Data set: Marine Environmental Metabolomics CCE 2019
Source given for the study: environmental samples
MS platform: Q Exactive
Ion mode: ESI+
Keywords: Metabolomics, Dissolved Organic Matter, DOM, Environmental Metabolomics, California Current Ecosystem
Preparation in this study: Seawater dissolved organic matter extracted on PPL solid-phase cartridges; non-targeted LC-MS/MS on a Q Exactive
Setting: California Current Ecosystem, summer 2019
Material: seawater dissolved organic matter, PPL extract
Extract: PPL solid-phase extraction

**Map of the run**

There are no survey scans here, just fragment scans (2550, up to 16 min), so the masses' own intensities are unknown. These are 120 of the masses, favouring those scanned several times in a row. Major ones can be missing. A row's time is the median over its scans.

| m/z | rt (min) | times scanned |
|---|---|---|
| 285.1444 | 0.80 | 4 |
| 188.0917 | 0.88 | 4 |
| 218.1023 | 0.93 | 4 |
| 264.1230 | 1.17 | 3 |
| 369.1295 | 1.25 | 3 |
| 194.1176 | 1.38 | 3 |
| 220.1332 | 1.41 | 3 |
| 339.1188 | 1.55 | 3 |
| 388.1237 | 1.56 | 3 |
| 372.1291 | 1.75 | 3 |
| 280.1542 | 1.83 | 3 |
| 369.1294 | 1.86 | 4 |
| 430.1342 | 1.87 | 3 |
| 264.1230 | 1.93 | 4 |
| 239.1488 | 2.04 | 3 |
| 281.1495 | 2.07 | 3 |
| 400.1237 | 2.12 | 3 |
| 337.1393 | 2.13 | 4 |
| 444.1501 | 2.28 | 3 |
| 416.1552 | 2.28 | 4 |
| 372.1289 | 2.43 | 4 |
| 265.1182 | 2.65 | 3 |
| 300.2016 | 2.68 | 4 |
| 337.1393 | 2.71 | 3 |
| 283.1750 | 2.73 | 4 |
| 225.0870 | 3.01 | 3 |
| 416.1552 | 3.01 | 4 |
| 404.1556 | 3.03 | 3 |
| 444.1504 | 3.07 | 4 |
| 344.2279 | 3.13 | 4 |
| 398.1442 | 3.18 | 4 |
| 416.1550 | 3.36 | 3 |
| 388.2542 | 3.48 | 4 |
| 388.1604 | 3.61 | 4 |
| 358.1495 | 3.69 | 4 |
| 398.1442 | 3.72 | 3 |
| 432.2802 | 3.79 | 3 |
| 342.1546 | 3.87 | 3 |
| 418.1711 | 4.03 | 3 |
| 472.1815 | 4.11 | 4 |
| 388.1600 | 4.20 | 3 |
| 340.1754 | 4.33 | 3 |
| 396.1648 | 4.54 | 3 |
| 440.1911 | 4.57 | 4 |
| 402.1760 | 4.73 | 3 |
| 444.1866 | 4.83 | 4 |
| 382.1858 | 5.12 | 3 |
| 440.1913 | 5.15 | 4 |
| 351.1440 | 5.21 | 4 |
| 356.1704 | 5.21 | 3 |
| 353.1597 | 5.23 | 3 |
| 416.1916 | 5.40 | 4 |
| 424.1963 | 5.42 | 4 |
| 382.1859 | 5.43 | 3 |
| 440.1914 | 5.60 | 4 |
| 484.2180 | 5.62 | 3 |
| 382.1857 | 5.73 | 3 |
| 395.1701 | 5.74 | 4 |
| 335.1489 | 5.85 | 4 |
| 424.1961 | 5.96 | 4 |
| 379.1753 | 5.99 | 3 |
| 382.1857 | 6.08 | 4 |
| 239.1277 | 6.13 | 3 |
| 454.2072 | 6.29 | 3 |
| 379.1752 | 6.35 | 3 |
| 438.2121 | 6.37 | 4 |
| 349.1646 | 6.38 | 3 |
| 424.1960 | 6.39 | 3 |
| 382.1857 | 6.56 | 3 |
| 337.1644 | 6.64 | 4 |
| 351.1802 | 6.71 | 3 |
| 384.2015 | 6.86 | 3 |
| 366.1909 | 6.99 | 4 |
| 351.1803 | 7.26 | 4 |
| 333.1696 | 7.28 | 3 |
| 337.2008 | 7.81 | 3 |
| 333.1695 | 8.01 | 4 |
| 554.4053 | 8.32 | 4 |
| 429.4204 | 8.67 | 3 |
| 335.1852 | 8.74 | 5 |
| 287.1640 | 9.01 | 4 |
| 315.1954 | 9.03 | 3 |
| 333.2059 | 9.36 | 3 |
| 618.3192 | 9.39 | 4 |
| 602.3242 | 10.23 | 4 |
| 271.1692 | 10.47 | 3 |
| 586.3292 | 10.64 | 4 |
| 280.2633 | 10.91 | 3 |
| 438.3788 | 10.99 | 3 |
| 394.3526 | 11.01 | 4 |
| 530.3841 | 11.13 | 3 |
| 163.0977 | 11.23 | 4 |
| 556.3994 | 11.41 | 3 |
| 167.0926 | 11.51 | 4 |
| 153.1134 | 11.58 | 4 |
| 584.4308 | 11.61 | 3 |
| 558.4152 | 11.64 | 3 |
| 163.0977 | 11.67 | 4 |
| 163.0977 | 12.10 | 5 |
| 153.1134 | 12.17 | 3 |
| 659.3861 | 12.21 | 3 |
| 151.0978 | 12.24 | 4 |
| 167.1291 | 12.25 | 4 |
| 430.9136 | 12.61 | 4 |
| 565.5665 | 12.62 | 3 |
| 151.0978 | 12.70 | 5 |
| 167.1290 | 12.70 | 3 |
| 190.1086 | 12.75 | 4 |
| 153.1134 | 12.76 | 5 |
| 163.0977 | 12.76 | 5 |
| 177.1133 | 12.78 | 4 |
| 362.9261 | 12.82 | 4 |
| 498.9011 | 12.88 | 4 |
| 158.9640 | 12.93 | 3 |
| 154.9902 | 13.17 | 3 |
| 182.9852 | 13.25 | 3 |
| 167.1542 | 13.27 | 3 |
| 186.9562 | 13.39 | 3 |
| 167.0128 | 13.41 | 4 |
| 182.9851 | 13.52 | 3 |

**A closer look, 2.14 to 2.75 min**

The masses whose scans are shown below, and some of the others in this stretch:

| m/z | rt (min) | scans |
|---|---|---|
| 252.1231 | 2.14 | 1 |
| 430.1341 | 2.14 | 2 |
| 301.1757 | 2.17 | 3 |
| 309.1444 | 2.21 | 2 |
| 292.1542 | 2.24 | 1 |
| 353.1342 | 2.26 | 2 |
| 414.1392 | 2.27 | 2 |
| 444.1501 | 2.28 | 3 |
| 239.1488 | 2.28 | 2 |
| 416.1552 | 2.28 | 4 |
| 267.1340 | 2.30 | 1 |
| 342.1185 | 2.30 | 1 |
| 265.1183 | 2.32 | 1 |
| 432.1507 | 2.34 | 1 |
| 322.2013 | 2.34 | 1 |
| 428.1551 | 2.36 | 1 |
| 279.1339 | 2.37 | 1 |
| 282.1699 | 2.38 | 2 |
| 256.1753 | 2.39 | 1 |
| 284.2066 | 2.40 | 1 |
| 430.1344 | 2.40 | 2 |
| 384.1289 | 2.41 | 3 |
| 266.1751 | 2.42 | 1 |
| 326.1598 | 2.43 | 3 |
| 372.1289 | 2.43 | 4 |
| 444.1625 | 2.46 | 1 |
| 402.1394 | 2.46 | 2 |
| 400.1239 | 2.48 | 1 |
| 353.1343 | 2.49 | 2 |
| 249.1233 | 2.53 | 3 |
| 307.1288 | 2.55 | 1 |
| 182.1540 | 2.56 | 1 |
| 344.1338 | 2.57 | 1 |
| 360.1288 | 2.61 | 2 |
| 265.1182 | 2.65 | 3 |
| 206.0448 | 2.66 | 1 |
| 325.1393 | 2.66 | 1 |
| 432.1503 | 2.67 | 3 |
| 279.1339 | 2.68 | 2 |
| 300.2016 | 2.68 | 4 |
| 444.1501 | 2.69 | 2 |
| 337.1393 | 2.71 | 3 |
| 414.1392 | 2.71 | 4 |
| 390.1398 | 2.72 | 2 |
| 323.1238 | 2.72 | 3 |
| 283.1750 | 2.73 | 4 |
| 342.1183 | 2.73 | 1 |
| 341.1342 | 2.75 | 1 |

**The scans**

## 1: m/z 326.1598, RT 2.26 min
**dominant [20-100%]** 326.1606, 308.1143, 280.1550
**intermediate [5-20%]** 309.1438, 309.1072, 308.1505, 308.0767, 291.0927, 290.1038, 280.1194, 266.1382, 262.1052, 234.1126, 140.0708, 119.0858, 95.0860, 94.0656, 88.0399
C16H24NO6+; most likely C16H23NO6 as [M+H]+. No structure assigned. Likely class: Carboxylic acids and derivatives.
Peak assignments: 88.0399 C3H6NO2+ | 94.0656 C6H8N+ | 95.0860 C7H11+ | 119.0858 C9H11+ | 140.0708 C7H10NO2+ | 234.1126 C13H16NO3+ | 280.1194 C14H18NO5+ | 280.1550 C15H22NO4+ | 308.1505 C16H22NO5+ | 326.1606 precursor

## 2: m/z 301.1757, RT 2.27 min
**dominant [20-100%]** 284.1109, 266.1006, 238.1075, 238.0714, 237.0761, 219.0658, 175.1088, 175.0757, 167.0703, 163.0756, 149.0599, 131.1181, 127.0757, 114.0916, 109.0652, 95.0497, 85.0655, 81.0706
Tentative composition C14H25N2O5+. A better scan would help confirm this.
Peak assignments: 81.0706 C6H9+ | 85.0655 C5H9O+ | 95.0497 C6H7O+ | 109.0652 C7H9O+ | 114.0916 C6H12NO+ | 127.0757 C7H11O2+ | 131.1181 C6H15N2O+ | 149.0599 C9H9O2+ | 163.0756 C10H11O2+ | 167.0703 C9H11O3+ | 175.0757 C11H11O2+ | 175.1088 C7H15N2O3+ | 238.1075 C12H16NO4+

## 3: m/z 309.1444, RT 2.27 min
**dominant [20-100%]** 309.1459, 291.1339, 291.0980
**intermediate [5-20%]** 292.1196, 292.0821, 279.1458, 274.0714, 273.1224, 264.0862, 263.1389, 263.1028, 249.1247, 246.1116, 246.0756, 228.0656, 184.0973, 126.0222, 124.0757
Composition C15H21N2O5+; not identified further.

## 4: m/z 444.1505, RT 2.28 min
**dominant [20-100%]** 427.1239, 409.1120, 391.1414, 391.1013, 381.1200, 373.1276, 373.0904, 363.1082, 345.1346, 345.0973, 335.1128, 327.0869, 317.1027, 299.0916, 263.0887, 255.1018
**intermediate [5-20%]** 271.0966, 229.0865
C19H26NO11+; most likely C19H22O11 as [M+NH4]+. No structure assigned.
Peak assignments: 229.0865 C14H13O3+ | 255.1018 C16H15O3+ | 271.0966 C16H15O4+ | 299.0916 C17H15O5+ | 317.1027 C17H17O6+ | 327.0869 C18H15O6+ | 335.1128 C17H19O7+ | 345.0973 C18H17O7+ | 363.1082 C18H19O8+ | 381.1200 C18H21O9+ | 427.1239 C19H23O11+

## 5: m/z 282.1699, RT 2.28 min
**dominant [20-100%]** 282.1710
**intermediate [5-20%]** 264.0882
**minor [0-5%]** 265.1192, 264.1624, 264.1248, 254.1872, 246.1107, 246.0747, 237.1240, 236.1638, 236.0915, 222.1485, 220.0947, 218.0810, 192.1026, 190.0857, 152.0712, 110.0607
C15H24NO4+; most likely C15H23NO4 as [M+H]+. No structure assigned.

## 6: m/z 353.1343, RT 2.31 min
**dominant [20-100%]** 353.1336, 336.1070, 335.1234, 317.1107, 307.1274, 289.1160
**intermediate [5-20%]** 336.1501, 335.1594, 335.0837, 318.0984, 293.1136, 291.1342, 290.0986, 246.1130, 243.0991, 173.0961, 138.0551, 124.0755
Tentative composition C16H21N2O7+.

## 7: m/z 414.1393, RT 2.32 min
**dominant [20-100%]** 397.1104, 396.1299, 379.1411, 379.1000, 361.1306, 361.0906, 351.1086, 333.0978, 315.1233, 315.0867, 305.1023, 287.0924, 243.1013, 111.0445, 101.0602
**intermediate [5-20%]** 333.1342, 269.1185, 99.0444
Losses from the precursor: H2O to 396.1299. Low-mass fragments fit 111.0445 C6H7O2+, 101.0602 C5H9O2+, 99.0444 C5H7O2+.

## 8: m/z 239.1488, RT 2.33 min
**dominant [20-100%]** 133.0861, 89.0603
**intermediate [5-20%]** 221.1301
[M+H]+ of C10H22O6, probably pentaethylene glycol, OCCOCCOCCOCCOCCO. Likely class: Organooxygen compounds.
Chance of each structure for C10H22O6 [M+H]+: pentaethylene glycol, OCCOCCOCCOCCOCCO (0.83) | other (0.17)
Peak assignments: 89.0603 C4H9O2+ (piece *CCOCCO)

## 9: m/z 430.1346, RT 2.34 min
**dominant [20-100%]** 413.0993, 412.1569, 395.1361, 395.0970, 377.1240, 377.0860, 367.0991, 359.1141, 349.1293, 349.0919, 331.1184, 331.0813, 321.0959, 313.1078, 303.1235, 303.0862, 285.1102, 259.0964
C18H24NO11+; most likely C18H20O11 as [M+NH4]+. No structure assigned.

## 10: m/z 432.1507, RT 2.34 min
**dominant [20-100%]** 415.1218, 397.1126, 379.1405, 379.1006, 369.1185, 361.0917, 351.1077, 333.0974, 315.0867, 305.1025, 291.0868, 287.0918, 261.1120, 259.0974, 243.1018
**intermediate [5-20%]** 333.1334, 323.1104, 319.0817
C18H26NO11+; most likely C18H22O11 as [M+NH4]+. No structure assigned.
Peak assignments: 243.1018 C15H15O3+ | 259.0974 C15H15O4+ | 261.1120 C15H17O4+ | 287.0918 C16H15O5+ | 291.0868 C15H15O6+ | 305.1025 C16H17O6+ | 315.0867 C17H15O6+ | 319.0817 C16H15O7+ | 333.0974 C17H17O7+ | 351.1077 C17H19O8+ | 361.0917 C18H17O8+ | 369.1185 C17H21O9+

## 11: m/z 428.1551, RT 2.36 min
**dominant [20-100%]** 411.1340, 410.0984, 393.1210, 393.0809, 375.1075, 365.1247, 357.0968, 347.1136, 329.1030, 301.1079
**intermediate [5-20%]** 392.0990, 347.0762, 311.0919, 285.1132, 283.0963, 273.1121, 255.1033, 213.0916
C19H26NO10+; most likely C19H22O10 as [M+NH4]+. No structure assigned.
Peak assignments: 213.0916 C14H13O2+ | 255.1033 C16H15O3+ | 273.1121 C16H17O4+ | 283.0963 C17H15O4+ | 285.1132 C17H17O4+ | 301.1079 C17H17O5+ | 311.0919 C18H15O5+ | 329.1030 C18H17O6+ | 347.0762 C17H15O8+ | 347.1136 C18H19O7+ | 357.0968 C19H17O7+ | 365.1247 C18H21O8+ | 375.1075 C19H19O8+

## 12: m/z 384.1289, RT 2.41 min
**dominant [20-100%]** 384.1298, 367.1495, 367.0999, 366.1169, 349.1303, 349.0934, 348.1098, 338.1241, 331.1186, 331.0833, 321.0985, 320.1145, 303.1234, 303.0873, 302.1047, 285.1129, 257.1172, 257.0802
Tentative composition C17H22NO9+.
Peak assignments: 257.1172 C16H17O3+ | 303.0873 C16H15O6+ | 320.1145 C16H18NO6+ | 321.0985 C16H17O7+ | 338.1241 C16H20NO7+ | 348.1098 C17H18NO7+ | 349.0934 C17H17O8+ | 384.1298 precursor

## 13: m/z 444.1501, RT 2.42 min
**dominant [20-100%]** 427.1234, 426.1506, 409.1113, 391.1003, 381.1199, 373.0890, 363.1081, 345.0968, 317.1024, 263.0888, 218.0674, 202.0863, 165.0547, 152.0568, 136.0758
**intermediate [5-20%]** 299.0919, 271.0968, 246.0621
Composition C19H26NO11+; not identified further.
Peak assignments: 165.0547 C9H9O3+ | 202.0863 C12H12NO2+ | 218.0674 C8H12NO6+ | 246.0621 C9H12NO7+ | 271.0968 C16H15O4+ | 299.0919 C17H15O5+ | 317.1024 C17H17O6+ | 345.0968 C18H17O7+ | 363.1081 C18H19O8+ | 381.1199 C18H21O9+ | 427.1234 C19H23O11+

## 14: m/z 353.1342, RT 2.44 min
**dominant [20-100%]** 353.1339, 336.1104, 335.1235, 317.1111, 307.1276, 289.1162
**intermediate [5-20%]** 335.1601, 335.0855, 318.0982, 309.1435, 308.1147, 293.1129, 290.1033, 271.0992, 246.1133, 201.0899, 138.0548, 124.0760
Tentative composition C16H21N2O7+.

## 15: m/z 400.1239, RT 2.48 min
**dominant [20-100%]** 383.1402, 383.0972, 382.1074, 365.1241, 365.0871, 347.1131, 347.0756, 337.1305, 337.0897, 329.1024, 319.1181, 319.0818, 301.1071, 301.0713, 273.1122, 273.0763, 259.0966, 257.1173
Tentative composition C17H22NO10+.

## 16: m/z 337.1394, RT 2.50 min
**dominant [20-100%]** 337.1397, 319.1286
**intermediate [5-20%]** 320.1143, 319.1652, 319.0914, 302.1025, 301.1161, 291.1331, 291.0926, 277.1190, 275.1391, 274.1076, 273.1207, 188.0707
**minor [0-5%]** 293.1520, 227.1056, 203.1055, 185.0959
Composition C16H21N2O6+; not identified further.

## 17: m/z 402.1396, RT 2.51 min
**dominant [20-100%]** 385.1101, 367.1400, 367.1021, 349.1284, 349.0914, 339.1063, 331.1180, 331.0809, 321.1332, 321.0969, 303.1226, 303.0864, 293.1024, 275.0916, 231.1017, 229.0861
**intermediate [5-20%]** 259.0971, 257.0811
C17H24NO10+; most likely C17H20O10 as [M+NH4]+. No structure assigned.

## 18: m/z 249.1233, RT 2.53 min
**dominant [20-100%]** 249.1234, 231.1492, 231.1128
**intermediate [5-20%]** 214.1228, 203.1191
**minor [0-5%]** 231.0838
Composition C13H17N2O3+; not identified further.

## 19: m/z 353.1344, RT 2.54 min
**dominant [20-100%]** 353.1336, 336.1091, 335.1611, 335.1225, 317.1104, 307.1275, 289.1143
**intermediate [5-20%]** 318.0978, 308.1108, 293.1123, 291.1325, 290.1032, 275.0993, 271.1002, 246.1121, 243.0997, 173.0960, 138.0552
Tentative composition C16H21N2O7+. A better scan would help confirm this.

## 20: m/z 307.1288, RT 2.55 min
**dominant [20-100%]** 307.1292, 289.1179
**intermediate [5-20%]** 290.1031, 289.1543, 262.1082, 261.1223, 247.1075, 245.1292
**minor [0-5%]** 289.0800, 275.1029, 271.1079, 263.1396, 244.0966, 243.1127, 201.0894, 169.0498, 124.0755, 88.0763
Composition C15H19N2O5+; not identified further.
Peak assignments: 88.0763 C4H10NO+ | 124.0755 C7H10NO+ | 169.0498 C8H9O4+ | 243.1127 C14H15N2O2+ | 244.0966 C14H14NO3+ | 245.1292 C14H17N2O2+ | 247.1075 C13H15N2O3+ | 262.1082 C14H16NO4+ | 263.1396 C14H19N2O3+ | 271.1079 C15H15N2O3+ | 275.1029 C14H15N2O4+ | 290.1031 C15H16NO5+ | 307.1292 precursor

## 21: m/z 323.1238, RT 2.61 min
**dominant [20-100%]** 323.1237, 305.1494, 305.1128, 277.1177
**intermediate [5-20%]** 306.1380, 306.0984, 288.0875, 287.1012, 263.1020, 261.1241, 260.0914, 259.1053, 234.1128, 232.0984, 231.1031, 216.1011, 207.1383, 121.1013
Composition C15H19N2O6+; not identified further.

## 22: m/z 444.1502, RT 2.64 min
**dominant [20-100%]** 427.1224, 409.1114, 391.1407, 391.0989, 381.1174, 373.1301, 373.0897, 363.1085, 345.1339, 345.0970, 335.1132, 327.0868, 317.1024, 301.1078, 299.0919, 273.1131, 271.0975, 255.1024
C19H26NO11+; most likely C19H22O11 as [M+NH4]+. No structure assigned.
Peak assignments: 255.1024 C16H15O3+ | 271.0975 C16H15O4+ | 273.1131 C16H17O4+ | 299.0919 C17H15O5+ | 301.1078 C17H17O5+ | 317.1024 C17H17O6+ | 327.0868 C18H15O6+ | 335.1132 C17H19O7+ | 345.0970 C18H17O7+ | 363.1085 C18H19O8+

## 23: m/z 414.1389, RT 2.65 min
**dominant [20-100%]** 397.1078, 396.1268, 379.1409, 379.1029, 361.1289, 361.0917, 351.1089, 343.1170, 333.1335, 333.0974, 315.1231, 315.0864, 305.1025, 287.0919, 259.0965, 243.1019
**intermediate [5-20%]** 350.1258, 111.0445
C18H24NO10+; most likely C18H20O10 as [M+NH4]+. No structure assigned.
Peak assignments: 111.0445 C6H7O2+ | 243.1019 C15H15O3+ | 259.0965 C15H15O4+ | 287.0919 C16H15O5+ | 305.1025 C16H17O6+ | 315.0864 C17H15O6+ | 333.0974 C17H17O7+ | 351.1089 C17H19O8+ | 361.0917 C18H17O8+ | 379.1029 C18H19O9+

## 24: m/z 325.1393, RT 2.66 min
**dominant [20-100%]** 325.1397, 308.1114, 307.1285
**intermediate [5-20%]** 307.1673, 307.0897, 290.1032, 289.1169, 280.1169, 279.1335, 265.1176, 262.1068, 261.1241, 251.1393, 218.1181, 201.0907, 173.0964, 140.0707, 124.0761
Composition C15H21N2O6+; not identified further.

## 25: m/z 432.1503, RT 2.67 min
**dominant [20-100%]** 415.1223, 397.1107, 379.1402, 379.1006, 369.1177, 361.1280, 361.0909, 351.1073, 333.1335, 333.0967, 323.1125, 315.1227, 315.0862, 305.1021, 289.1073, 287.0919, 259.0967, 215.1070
C18H26NO11+; most likely C18H22O11 as [M+NH4]+. No structure assigned.
Peak assignments: 215.1070 C14H15O2+ | 259.0967 C15H15O4+ | 287.0919 C16H15O5+ | 289.1073 C16H17O5+ | 305.1021 C16H17O6+ | 315.0862 C17H15O6+ | 323.1125 C16H19O7+ | 351.1073 C17H19O8+

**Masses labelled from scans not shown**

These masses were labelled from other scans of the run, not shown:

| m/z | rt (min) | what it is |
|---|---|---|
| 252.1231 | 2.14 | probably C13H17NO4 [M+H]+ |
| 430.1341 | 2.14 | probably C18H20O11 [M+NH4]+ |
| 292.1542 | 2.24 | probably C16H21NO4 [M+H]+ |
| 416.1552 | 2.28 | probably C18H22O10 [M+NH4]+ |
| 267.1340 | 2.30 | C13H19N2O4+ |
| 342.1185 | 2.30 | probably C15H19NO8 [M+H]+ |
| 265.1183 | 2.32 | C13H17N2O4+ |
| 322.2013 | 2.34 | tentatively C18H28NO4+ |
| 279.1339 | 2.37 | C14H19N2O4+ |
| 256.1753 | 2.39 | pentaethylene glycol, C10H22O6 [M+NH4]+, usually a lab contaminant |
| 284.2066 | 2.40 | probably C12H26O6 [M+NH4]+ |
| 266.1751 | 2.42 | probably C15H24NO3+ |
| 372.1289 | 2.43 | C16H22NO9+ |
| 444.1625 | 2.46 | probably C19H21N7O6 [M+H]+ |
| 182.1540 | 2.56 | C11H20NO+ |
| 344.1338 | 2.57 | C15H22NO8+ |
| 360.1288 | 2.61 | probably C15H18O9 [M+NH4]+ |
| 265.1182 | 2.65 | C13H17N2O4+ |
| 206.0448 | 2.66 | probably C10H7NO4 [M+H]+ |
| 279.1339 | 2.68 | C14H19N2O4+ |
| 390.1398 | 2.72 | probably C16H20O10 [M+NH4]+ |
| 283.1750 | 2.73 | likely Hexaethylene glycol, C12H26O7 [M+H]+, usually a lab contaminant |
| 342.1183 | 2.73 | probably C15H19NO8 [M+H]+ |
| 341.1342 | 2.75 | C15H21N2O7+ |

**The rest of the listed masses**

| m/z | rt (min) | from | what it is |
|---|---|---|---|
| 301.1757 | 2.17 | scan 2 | tentatively C14H25N2O5+ |
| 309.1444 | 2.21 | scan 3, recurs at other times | probably C15H21N2O5+ (perhaps background, or a peak's tail) |
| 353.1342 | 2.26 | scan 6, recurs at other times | tentatively C16H21N2O7+ (perhaps background, or a peak's tail) |
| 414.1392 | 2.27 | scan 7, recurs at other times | unlabelled (perhaps background, or a peak's tail) |
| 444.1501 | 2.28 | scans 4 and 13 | probably C19H22O11 [M+NH4]+ |
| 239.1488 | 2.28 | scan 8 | likely pentaethylene glycol, C10H22O6 [M+H]+, usually a lab contaminant |
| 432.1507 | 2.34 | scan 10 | probably C18H22O11 [M+NH4]+ |
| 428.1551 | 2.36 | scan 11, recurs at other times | probably C19H22O10 [M+NH4]+ (perhaps background, or a peak's tail) |
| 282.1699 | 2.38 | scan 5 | probably C15H23NO4 [M+H]+ |
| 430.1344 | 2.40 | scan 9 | probably C18H20O11 [M+NH4]+ |
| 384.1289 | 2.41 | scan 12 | tentatively C17H22NO9+ |
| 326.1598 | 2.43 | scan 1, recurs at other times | probably C16H23NO6 [M+H]+ (perhaps background, or a peak's tail) |
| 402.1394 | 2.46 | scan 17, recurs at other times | probably C17H20O10 [M+NH4]+ (perhaps background, or a peak's tail) |
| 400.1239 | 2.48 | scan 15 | tentatively C17H22NO10+ |
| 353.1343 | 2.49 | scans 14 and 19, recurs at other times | tentatively C16H21N2O7+ (perhaps background, or a peak's tail) |
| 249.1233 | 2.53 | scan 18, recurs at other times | probably C13H17N2O3+ (perhaps background, or a peak's tail) |
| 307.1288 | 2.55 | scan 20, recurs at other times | C15H19N2O5+ (perhaps background, or a peak's tail) |
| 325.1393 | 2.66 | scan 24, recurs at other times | probably C15H21N2O6+ (perhaps background, or a peak's tail) |
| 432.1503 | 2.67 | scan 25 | probably C18H22O11 [M+NH4]+ |
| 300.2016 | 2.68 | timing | probably [M+NH4]+ of the molecule that gives 283.1750 (likely Hexaethylene glycol), usually a lab contaminant |
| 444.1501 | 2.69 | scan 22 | probably C19H22O11 [M+NH4]+ |
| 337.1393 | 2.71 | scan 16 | probably C16H21N2O6+ |
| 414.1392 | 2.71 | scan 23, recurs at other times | probably C18H20O10 [M+NH4]+ (perhaps background, or a peak's tail) |
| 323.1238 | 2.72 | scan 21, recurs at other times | probably C15H19N2O6+ (perhaps background, or a peak's tail) |

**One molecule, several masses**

- At 2.73 min, 2 masses probably come from one molecule, likely Hexaethylene glycol (C12H26O7), usually a lab contaminant: 283.1750 [M+H]+ and 300.2016 [M+NH4]+.